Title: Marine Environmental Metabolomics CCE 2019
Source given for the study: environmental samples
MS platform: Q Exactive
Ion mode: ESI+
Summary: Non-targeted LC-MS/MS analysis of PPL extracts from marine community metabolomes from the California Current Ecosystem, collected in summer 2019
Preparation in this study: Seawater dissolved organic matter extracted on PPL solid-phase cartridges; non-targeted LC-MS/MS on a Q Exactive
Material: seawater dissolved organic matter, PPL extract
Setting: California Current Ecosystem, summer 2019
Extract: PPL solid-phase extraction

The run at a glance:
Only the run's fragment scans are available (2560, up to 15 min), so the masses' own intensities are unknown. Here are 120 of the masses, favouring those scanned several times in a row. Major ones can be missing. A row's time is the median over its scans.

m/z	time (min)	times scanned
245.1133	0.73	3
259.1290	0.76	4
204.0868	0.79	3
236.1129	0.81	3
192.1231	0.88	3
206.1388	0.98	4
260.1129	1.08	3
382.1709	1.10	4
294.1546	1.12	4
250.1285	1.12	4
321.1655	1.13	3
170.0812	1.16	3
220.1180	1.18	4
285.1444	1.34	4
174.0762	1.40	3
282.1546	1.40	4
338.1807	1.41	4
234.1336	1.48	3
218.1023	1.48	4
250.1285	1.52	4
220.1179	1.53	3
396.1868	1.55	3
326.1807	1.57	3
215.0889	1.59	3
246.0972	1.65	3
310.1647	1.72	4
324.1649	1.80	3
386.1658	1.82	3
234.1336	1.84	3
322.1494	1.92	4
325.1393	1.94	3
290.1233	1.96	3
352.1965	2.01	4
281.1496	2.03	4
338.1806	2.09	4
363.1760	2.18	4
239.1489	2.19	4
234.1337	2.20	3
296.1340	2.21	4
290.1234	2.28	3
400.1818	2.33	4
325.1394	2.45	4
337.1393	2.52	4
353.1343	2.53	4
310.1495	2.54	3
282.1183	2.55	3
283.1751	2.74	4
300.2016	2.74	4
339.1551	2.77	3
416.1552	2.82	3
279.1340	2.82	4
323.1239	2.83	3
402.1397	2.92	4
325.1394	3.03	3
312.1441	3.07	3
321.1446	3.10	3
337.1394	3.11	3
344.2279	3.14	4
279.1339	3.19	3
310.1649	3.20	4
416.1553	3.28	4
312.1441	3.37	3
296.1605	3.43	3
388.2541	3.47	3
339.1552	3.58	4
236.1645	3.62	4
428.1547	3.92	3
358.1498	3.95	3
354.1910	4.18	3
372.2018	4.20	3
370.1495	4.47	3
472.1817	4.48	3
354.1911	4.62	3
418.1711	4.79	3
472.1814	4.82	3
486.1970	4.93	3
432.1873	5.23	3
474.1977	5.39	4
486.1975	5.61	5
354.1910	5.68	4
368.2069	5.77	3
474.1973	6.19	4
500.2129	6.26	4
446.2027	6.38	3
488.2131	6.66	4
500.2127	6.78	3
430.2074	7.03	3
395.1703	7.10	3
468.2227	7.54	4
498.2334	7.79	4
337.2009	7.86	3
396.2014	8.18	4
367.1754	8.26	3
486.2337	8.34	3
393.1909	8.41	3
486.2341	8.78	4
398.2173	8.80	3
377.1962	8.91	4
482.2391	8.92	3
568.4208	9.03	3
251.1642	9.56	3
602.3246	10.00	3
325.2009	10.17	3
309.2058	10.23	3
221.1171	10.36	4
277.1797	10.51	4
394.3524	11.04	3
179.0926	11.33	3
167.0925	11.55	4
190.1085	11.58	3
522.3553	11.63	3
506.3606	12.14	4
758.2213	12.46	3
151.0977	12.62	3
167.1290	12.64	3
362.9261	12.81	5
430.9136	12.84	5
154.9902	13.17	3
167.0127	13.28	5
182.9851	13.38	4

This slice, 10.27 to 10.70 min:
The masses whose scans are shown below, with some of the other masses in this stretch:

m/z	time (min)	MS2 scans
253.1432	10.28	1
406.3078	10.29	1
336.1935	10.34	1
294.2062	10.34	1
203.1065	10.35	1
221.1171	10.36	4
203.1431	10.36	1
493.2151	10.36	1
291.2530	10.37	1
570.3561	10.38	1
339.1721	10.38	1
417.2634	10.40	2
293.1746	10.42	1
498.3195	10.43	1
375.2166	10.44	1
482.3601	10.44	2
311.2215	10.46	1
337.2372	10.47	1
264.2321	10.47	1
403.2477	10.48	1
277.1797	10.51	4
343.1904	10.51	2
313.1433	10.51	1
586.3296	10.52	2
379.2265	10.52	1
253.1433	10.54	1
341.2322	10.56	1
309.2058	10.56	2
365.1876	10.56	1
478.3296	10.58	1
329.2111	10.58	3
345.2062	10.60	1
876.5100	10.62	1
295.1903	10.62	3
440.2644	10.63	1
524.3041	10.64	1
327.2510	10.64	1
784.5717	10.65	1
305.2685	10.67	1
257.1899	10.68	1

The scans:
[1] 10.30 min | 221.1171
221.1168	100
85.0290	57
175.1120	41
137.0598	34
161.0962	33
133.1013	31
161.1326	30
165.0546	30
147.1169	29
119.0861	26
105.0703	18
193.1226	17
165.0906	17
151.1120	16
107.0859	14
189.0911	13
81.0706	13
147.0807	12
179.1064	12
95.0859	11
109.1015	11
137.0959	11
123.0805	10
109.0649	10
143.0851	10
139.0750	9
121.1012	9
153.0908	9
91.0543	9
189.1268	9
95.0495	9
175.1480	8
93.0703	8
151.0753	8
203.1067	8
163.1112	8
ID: Ion formula C13H17O3+; adduct and structure open. Estimated probability 1.00.
Peaks: 81.0706 = C6H9+; 85.0290 = C4H5O2+; 91.0543 = C7H7+; 93.0703 = C7H9+; 95.0495 = C6H7O+; 95.0859 = C7H11+; 105.0703 = C8H9+; 107.0859 = C8H11+; 109.0649 = C7H9O+; 109.1015 = C8H13+; 119.0861 = C9H11+; 121.1012 = C9H13+; 123.0805 = C8H11O+ (loss of C5H6O2); 133.1013 = C10H13+ (loss of C3H4O3); 137.0598 = C8H9O2+ (loss of C5H8O); 137.0959 = C9H13O+ (loss of C4H4O2); 139.0750 = C8H11O2+ (loss of C5H6O); 143.0851 = C11H11+ (loss of C2H6O3); 147.0807 = C10H11O+ (loss of C3H6O2); 147.1169 = C11H15+ (loss of C2H2O3); 151.0753 = C9H11O2+ (loss of C4H6O); 151.1120 = C10H15O+ (loss of C3H2O2); 153.0908 = C9H13O2+ (loss of C4H4O); 161.0962 = C11H13O+ (loss of C2H4O2); 165.0546 = C9H9O3+ (loss of C4H8); 165.0906 = C10H13O2+ (loss of C3H4O); 175.1120 = C12H15O+ (loss of CH2O2); 179.1064 = C11H15O2+ (loss of C2H2O); 189.0911 = C12H13O2+ (loss of CH4O); 193.1226 = C12H17O2+ (loss of CO); 203.1067 = C13H15O2+ (loss of H2O); 221.1168 = C13H17O3+ precursor

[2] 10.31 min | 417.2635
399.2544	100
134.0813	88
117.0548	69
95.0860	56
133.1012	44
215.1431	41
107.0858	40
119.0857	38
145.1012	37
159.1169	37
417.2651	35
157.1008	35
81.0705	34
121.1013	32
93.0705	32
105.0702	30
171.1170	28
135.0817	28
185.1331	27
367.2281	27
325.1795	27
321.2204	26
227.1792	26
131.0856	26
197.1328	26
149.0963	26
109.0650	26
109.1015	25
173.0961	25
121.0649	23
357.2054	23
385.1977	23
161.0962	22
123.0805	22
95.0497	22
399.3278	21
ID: Ion formula C25H37O5+; adduct and structure open. Estimated probability 1.00.
Peaks: 81.0705 = C6H9+; 93.0705 = C7H9+; 95.0497 = C6H7O+; 95.0860 = C7H11+; 105.0702 = C8H9+; 107.0858 = C8H11+; 109.0650 = C7H9O+; 109.1015 = C8H13+; 117.0548 = C5H9O3+; 119.0857 = C9H11+; 121.0649 = C8H9O+; 121.1013 = C9H13+; 123.0805 = C8H11O+; 131.0856 = C10H11+; 133.1012 = C10H13+; 145.1012 = C11H13+; 149.0963 = C10H13O+; 157.1008 = C12H13+; 159.1169 = C12H15+; 161.0962 = C11H13O+; 171.1170 = C13H15+; 173.0961 = C12H13O+; 185.1331 = C14H17+; 197.1328 = C15H17+; 215.1431 = C15H19O+; 227.1792 = C17H23+; 367.2281 = C24H31O3+; 399.2544 = C25H35O4+ (loss of H2O); 417.2651 = C25H37O5+ precursor

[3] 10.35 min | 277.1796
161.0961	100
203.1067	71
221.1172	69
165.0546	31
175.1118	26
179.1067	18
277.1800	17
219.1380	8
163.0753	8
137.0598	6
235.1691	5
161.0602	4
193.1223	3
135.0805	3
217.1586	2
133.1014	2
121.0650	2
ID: Ion formula C17H25O3+; adduct and structure open. Estimated probability 1.00.
Peaks: 137.0598 = C8H9O2+; 161.0961 = C11H13O+; 163.0753 = C10H11O2+; 165.0546 = C9H9O3+; 175.1118 = C12H15O+; 179.1067 = C11H15O2+ (loss of C6H10O); 203.1067 = C13H15O2+ (loss of C4H10O); 219.1380 = C14H19O2+ (loss of C3H6O); 221.1172 = C13H17O3+ (loss of C4H8); 235.1691 = C15H23O2+ (loss of C2H2O); 277.1800 = C17H25O3+ precursor

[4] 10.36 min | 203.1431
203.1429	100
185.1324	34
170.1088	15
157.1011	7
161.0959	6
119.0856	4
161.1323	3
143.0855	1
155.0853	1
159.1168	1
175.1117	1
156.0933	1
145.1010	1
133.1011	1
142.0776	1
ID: Ion formula C14H19O+; adduct and structure open. Estimated probability 1.00.
Peaks: 119.0856 = C9H11+ (loss of C5H8O); 143.0855 = C11H11+ (loss of C3H8O); 157.1011 = C12H13+ (loss of C2H6O); 161.0959 = C11H13O+ (loss of C3H6); 161.1323 = C12H17+ (loss of C2H2O); 170.1088 = C13H14+•; 185.1324 = C14H17+ (loss of H2O); 203.1429 = C14H19O+ precursor

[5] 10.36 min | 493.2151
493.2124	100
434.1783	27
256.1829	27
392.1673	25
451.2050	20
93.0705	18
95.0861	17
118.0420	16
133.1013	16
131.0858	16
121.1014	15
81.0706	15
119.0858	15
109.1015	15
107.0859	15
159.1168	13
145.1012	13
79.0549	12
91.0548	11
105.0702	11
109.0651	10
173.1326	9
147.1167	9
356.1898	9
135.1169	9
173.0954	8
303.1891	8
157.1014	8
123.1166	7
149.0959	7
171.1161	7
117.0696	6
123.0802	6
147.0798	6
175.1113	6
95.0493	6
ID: Losses from the precursor: C2H2O to 451.2050. Fragments with one fitting formula: 173.1326 C13H17+, 159.1168 C12H15+, 157.1014 C12H13+, 147.1167 C11H15+, 145.1012 C11H13+, 135.1169 C10H15+, 133.1013 C10H13+, 131.0858 C10H11+, 123.1166 C9H15+, 121.1014 C9H13+, 119.0858 C9H11+, 117.0696 C9H9+, 109.1015 C8H13+, 109.0651 C7H9O+, 107.0859 C8H11+, 105.0702 C8H9+, 95.0861 C7H11+, 95.0493 C6H7O+, 93.0705 C7H9+, 91.0548 C7H7+, 81.0706 C6H9+, 79.0549 C6H7+. Possible markers: 91.0548 (benzyl or tropylium). Candidate ion formulas, none certain: C28H33N2O4S+ 0.11.

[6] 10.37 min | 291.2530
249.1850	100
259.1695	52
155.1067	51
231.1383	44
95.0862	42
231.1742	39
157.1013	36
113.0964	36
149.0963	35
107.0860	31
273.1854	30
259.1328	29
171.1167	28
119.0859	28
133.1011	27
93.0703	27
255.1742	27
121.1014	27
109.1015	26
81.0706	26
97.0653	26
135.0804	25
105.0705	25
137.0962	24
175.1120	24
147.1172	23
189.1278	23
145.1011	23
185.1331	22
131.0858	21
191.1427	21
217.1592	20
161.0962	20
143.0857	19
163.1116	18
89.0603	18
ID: Ion formula C16H35O4+; adduct and structure open. This scan alone may not settle the call.

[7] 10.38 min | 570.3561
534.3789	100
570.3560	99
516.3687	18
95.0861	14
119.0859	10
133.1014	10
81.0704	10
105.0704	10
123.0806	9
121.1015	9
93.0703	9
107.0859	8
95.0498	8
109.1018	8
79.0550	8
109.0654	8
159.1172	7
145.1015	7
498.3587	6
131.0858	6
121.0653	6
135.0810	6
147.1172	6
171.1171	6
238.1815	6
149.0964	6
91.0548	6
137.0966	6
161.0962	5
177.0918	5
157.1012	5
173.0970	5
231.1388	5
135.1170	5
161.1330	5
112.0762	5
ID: Best ion formula, uncertain: C30H53NO7P+. This scan alone may not settle the call.

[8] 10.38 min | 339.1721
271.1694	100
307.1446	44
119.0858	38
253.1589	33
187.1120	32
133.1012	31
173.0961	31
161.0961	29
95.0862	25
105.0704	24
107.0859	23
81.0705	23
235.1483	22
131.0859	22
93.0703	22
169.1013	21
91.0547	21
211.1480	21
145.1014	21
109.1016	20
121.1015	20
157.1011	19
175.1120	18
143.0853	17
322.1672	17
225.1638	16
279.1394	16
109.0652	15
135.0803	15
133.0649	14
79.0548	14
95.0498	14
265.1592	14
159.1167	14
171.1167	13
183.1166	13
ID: Fragments with one fitting formula: 171.1167 C13H15+, 169.1013 C13H13+, 159.1167 C12H15+, 157.1011 C12H13+, 145.1014 C11H13+, 133.1012 C10H13+, 131.0859 C10H11+, 121.1015 C9H13+, 119.0858 C9H11+, 109.1016 C8H13+, 109.0652 C7H9O+, 107.0859 C8H11+, 105.0704 C8H9+, 95.0862 C7H11+, 95.0498 C6H7O+, 93.0703 C7H9+, 91.0547 C7H7+, 81.0705 C6H9+, 79.0548 C6H7+. Possible markers: 91.0547 (benzyl or tropylium).

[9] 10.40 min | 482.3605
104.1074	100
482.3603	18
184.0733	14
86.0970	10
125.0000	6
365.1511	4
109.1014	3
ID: Probably LPC O-16:0, C24H52NO6P, as [M+H]+. Estimated probability 0.84.
Peaks: 86.0970 = C5H12N+; 104.1074 = C5H14NO+; 125.0000 = C2H6O4P+; 184.0733 = C5H15NO4P+; 482.3603 = C24H53NO6P+ precursor

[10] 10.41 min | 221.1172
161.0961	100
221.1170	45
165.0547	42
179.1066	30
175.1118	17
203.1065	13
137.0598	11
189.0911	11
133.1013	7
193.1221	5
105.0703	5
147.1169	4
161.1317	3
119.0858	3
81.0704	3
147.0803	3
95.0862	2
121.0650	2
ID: Ion formula C13H17O3+; adduct and structure open. Estimated probability 1.00.
Peaks: 105.0703 = C8H9+; 133.1013 = C10H13+ (loss of C3H4O3); 137.0598 = C8H9O2+ (loss of C5H8O); 161.0961 = C11H13O+ (loss of C2H4O2); 165.0547 = C9H9O3+ (loss of C4H8); 175.1118 = C12H15O+ (loss of CH2O2); 179.1066 = C11H15O2+ (loss of C2H2O); 189.0911 = C12H13O2+ (loss of CH4O); 193.1221 = C12H17O2+ (loss of CO); 203.1065 = C13H15O2+ (loss of H2O); 221.1170 = C13H17O3+ precursor

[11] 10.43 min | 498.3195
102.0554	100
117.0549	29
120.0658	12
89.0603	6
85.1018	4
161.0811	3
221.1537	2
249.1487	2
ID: Best ion formula, uncertain: C23H49NO8P+. Another ion of the same compound would help confirm this. Estimated probability 0.53.
Peaks: 89.0603 = C4H9O2+; 102.0554 = C4H8NO2+; 117.0549 = C5H9O3+; 120.0658 = C4H10NO3+

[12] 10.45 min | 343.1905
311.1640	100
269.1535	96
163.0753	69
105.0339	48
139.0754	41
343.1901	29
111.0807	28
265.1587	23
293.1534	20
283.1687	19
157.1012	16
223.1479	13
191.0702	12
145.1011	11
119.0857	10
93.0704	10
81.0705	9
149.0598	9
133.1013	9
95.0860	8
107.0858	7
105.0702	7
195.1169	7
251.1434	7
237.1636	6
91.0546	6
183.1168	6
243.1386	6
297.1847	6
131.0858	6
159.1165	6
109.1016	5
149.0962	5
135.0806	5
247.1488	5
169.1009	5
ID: Ion formula C21H27O4+; adduct and structure open. Estimated probability 1.00.
Peaks: 81.0705 = C6H9+; 91.0546 = C7H7+; 93.0704 = C7H9+; 95.0860 = C7H11+; 105.0339 = C7H5O+; 105.0702 = C8H9+; 107.0858 = C8H11+; 109.1016 = C8H13+; 111.0807 = C7H11O+; 119.0857 = C9H11+; 131.0858 = C10H11+; 133.1013 = C10H13+; 135.0806 = C9H11O+; 139.0754 = C8H11O2+; 145.1011 = C11H13+; 149.0598 = C9H9O2+; 149.0962 = C10H13O+; 157.1012 = C12H13+; 159.1165 = C12H15+; 163.0753 = C10H11O2+; 169.1009 = C13H13+; 183.1168 = C14H15+; 191.0702 = C11H11O3+; 195.1169 = C15H15+; 223.1479 = C17H19+; 237.1636 = C18H21+; 243.1386 = C16H19O2+; 247.1488 = C19H19+; 251.1434 = C18H19O+ (loss of C3H8O3); 265.1587 = C19H21O+ (loss of C2H6O3); 269.1535 = C18H21O2+ (loss of C3H6O2); 293.1534 = C20H21O2+; 297.1847 = C20H25O2+ (loss of CH2O2); 311.1640 = C20H23O3+ (loss of CH4O); 343.1901 = C21H27O4+ precursor

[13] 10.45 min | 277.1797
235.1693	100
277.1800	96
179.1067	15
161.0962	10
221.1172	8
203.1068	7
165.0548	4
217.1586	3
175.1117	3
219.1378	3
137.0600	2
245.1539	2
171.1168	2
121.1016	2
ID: Ion formula C17H25O3+; adduct and structure open. Estimated probability 1.00.
Peaks: 161.0962 = C11H13O+; 179.1067 = C11H15O2+ (loss of C6H10O); 203.1068 = C13H15O2+ (loss of C4H10O); 221.1172 = C13H17O3+ (loss of C4H8); 235.1693 = C15H23O2+ (loss of C2H2O); 277.1800 = C17H25O3+ precursor

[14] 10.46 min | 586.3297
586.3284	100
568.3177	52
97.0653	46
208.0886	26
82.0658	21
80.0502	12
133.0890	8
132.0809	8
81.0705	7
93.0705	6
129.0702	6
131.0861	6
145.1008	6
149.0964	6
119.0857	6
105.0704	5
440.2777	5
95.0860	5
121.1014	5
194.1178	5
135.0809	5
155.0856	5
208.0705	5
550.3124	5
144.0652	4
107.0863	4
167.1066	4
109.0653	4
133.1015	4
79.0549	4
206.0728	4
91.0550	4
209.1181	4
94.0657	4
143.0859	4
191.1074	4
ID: Fragments with one fitting formula: 155.0856 C12H11+, 149.0964 C10H13O+, 143.0859 C11H11+, 135.0809 C9H11O+, 133.1015 C10H13+, 132.0809 C9H10N+, 131.0861 C10H11+, 129.0702 C10H9+, 121.1014 C9H13+, 119.0857 C9H11+, 109.0653 C7H9O+, 107.0863 C8H11+, 105.0704 C8H9+, 97.0653 C6H9O+, 95.0860 C7H11+, 94.0657 C6H8N+, 93.0705 C7H9+, 91.0550 C7H7+, 82.0658 C5H8N+, 81.0705 C6H9+, 80.0502 C5H6N+, 79.0549 C6H7+. Candidate ion formulas, none certain: C35H44N3O5+ 0.10.

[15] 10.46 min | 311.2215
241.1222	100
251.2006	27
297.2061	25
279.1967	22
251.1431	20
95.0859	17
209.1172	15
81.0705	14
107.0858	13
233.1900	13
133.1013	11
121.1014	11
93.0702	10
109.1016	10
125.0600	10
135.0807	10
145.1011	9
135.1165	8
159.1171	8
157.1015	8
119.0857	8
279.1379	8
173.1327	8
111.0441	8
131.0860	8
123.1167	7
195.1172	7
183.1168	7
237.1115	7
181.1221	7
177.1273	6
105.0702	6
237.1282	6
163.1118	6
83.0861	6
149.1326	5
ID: Ion formula C18H31O4+; adduct and structure open. Estimated probability 0.91.
Peaks: 81.0705 = C6H9+; 83.0861 = C6H11+; 93.0702 = C7H9+; 95.0859 = C7H11+; 105.0702 = C8H9+; 107.0858 = C8H11+; 109.1016 = C8H13+; 111.0441 = C6H7O2+; 119.0857 = C9H11+; 121.1014 = C9H13+; 123.1167 = C9H15+; 125.0600 = C7H9O2+; 131.0860 = C10H11+; 133.1013 = C10H13+; 135.0807 = C9H11O+; 135.1165 = C10H15+; 145.1011 = C11H13+; 149.1326 = C11H17+; 157.1015 = C12H13+; 159.1171 = C12H15+; 163.1118 = C11H15O+; 177.1273 = C12H17O+; 181.1221 = C11H17O2+; 195.1172 = C15H15+; 209.1172 = C12H17O3+; 233.1900 = C16H25O+ (loss of C2H6O3); 251.2006 = C16H27O2+ (loss of C2H4O2); 279.1967 = C17H27O3+ (loss of CH4O); 297.2061 = C17H29O4+ (loss of CH2)

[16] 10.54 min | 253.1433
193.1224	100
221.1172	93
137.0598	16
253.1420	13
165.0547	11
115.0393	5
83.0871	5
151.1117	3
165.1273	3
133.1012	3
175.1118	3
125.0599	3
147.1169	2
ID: Likely formula C14H20O4 ([M+H]+, ion C14H21O4+). Estimated probability 0.98.
Peaks: 115.0393 = C5H7O3+; 137.0598 = C8H9O2+; 165.0547 = C9H9O3+ (loss of C5H12O); 193.1224 = C12H17O2+ (loss of C2H4O2); 221.1172 = C13H17O3+ (loss of CH4O); 253.1420 = C14H21O4+ precursor
Ranked candidates for C14H20O4 [M+H]+: COC(=O)CCC(=O)C1=C(C)C(=O)CCC1(C)C (in silico) 9%; COC(=O)C1(C)CC2C(=O)CC1(C)C(=O)C2(C)C 7%; none of these 84%

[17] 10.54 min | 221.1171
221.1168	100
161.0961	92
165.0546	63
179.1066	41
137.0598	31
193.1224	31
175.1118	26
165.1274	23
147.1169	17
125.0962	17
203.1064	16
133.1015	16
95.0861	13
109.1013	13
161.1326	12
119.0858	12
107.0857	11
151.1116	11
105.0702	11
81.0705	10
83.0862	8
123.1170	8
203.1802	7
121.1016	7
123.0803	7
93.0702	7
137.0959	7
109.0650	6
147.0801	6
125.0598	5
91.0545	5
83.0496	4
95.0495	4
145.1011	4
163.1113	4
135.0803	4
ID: Ion formula C13H17O3+; adduct and structure open. Estimated probability 1.00.
Peaks: 81.0705 = C6H9+; 83.0496 = C5H7O+; 83.0862 = C6H11+; 91.0545 = C7H7+; 93.0702 = C7H9+; 95.0495 = C6H7O+; 95.0861 = C7H11+; 105.0702 = C8H9+; 107.0857 = C8H11+; 109.0650 = C7H9O+; 109.1013 = C8H13+; 119.0858 = C9H11+; 121.1016 = C9H13+; 123.0803 = C8H11O+ (loss of C5H6O2); 123.1170 = C9H15+ (loss of C4H2O3); 125.0598 = C7H9O2+ (loss of C6H8O); 125.0962 = C8H13O+ (loss of C5H4O2); 133.1015 = C10H13+ (loss of C3H4O3); 135.0803 = C9H11O+ (loss of C4H6O2); 137.0598 = C8H9O2+ (loss of C5H8O); 137.0959 = C9H13O+ (loss of C4H4O2); 145.1011 = C11H13+ (loss of C2H4O3); 147.0801 = C10H11O+ (loss of C3H6O2); 147.1169 = C11H15+ (loss of C2H2O3); 151.1116 = C10H15O+ (loss of C3H2O2); 161.0961 = C11H13O+ (loss of C2H4O2); 163.1113 = C11H15O+ (loss of C2H2O2); 165.0546 = C9H9O3+ (loss of C4H8); 165.1274 = C11H17O+ (loss of C2O2); 175.1118 = C12H15O+ (loss of CH2O2); 179.1066 = C11H15O2+ (loss of C2H2O); 193.1224 = C12H17O2+ (loss of CO); 203.1064 = C13H15O2+ (loss of H2O); 221.1168 = C13H17O3+ precursor

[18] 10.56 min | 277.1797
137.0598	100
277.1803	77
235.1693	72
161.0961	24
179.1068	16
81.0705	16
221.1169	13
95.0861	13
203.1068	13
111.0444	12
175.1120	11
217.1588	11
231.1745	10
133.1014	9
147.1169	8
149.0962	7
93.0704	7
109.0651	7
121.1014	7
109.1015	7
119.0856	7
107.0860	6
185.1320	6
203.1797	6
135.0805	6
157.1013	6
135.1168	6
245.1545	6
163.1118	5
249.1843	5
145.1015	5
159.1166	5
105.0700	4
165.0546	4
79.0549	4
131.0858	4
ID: Ion formula C17H25O3+; adduct and structure open. Estimated probability 1.00.
Peaks: 79.0549 = C6H7+; 81.0705 = C6H9+; 93.0704 = C7H9+; 95.0861 = C7H11+; 105.0700 = C8H9+; 107.0860 = C8H11+; 109.0651 = C7H9O+; 109.1015 = C8H13+; 111.0444 = C6H7O2+; 119.0856 = C9H11+; 121.1014 = C9H13+; 131.0858 = C10H11+; 133.1014 = C10H13+; 135.0805 = C9H11O+; 135.1168 = C10H15+; 137.0598 = C8H9O2+; 145.1015 = C11H13+; 147.1169 = C11H15+; 149.0962 = C10H13O+; 157.1013 = C12H13+; 159.1166 = C12H15+; 161.0961 = C11H13O+; 163.1118 = C11H15O+; 165.0546 = C9H9O3+; 175.1120 = C12H15O+; 179.1068 = C11H15O2+ (loss of C6H10O); 203.1068 = C13H15O2+ (loss of C4H10O); 203.1797 = C15H23+ (loss of C2H2O3); 217.1588 = C15H21O+ (loss of C2H4O2); 231.1745 = C16H23O+ (loss of CH2O2); 235.1693 = C15H23O2+ (loss of C2H2O); 245.1545 = C16H21O2+ (loss of CH4O); 277.1803 = C17H25O3+ precursor

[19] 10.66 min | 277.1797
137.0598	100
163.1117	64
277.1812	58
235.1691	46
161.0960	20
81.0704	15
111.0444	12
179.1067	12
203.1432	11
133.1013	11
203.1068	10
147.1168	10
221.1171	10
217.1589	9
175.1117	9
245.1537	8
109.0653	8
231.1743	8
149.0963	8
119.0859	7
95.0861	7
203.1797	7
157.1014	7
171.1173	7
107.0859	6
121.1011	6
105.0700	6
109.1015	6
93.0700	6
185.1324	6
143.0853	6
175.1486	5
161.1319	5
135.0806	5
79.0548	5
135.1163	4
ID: Ion formula C17H25O3+; adduct and structure open. Estimated probability 1.00.
Peaks: 79.0548 = C6H7+; 81.0704 = C6H9+; 93.0700 = C7H9+; 95.0861 = C7H11+; 105.0700 = C8H9+; 107.0859 = C8H11+; 109.0653 = C7H9O+; 109.1015 = C8H13+; 111.0444 = C6H7O2+; 119.0859 = C9H11+; 121.1011 = C9H13+; 133.1013 = C10H13+; 135.0806 = C9H11O+; 135.1163 = C10H15+; 137.0598 = C8H9O2+; 143.0853 = C11H11+; 147.1168 = C11H15+; 149.0963 = C10H13O+; 157.1014 = C12H13+; 161.0960 = C11H13O+; 163.1117 = C11H15O+; 171.1173 = C13H15+; 175.1117 = C12H15O+; 175.1486 = C13H19+; 179.1067 = C11H15O2+ (loss of C6H10O); 185.1324 = C14H17+ (loss of C3H8O3); 203.1068 = C13H15O2+ (loss of C4H10O); 203.1432 = C14H19O+ (loss of C3H6O2); 203.1797 = C15H23+ (loss of C2H2O3); 217.1589 = C15H21O+ (loss of C2H4O2); 221.1171 = C13H17O3+ (loss of C4H8); 231.1743 = C16H23O+ (loss of CH2O2); 235.1691 = C15H23O2+ (loss of C2H2O); 245.1537 = C16H21O2+ (loss of CH4O); 277.1812 = C17H25O3+ precursor

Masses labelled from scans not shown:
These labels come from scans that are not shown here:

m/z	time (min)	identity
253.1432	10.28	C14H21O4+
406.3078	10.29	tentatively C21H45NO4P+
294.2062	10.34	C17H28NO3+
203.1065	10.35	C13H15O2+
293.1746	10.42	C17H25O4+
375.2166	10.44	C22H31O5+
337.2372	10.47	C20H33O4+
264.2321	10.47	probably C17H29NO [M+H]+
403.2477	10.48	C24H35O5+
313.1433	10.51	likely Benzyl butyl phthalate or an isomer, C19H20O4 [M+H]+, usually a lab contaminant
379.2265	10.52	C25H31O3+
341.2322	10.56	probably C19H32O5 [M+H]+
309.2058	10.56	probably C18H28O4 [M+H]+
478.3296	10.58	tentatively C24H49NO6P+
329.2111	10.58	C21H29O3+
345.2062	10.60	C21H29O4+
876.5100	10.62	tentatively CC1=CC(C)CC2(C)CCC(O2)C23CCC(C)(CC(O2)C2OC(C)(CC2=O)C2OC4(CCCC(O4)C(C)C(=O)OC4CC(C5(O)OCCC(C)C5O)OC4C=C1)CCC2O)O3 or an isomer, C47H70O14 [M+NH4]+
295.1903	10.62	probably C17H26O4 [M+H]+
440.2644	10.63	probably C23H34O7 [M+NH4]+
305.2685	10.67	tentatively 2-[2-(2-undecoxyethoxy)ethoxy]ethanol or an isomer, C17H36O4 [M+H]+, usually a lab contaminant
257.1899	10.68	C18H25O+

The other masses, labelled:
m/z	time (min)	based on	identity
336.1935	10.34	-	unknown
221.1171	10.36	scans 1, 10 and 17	C13H17O3+
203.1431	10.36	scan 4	C14H19O+
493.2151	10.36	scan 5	unknown
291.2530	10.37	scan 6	probably C16H35O4+
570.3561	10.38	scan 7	tentatively C30H53NO7P+
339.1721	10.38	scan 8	unknown
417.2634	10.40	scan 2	C25H37O5+
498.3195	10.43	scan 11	tentatively C23H49NO8P+
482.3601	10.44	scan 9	likely LPC O-16:0, C24H52NO6P [M+H]+
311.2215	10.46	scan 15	C18H31O4+
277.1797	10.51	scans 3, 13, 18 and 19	C17H25O3+
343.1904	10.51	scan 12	C21H27O4+
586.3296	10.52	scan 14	unknown
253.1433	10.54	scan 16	probably C14H20O4 [M+H]+
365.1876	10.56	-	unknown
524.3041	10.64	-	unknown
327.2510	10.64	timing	probably [M+Na]+ of the molecule that gives 305.2685 (tentatively 2-[2-(2-undecoxyethoxy)ethoxy]ethanol or an isomer), usually a lab contaminant
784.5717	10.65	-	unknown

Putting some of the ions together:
- At 10.67 min, 2 masses probably come from one molecule, tentatively 2-[2-(2-undecoxyethoxy)ethoxy]ethanol or an isomer (C17H36O4), usually a lab contaminant: 305.2685 [M+H]+ and 327.2510 [M+Na]+.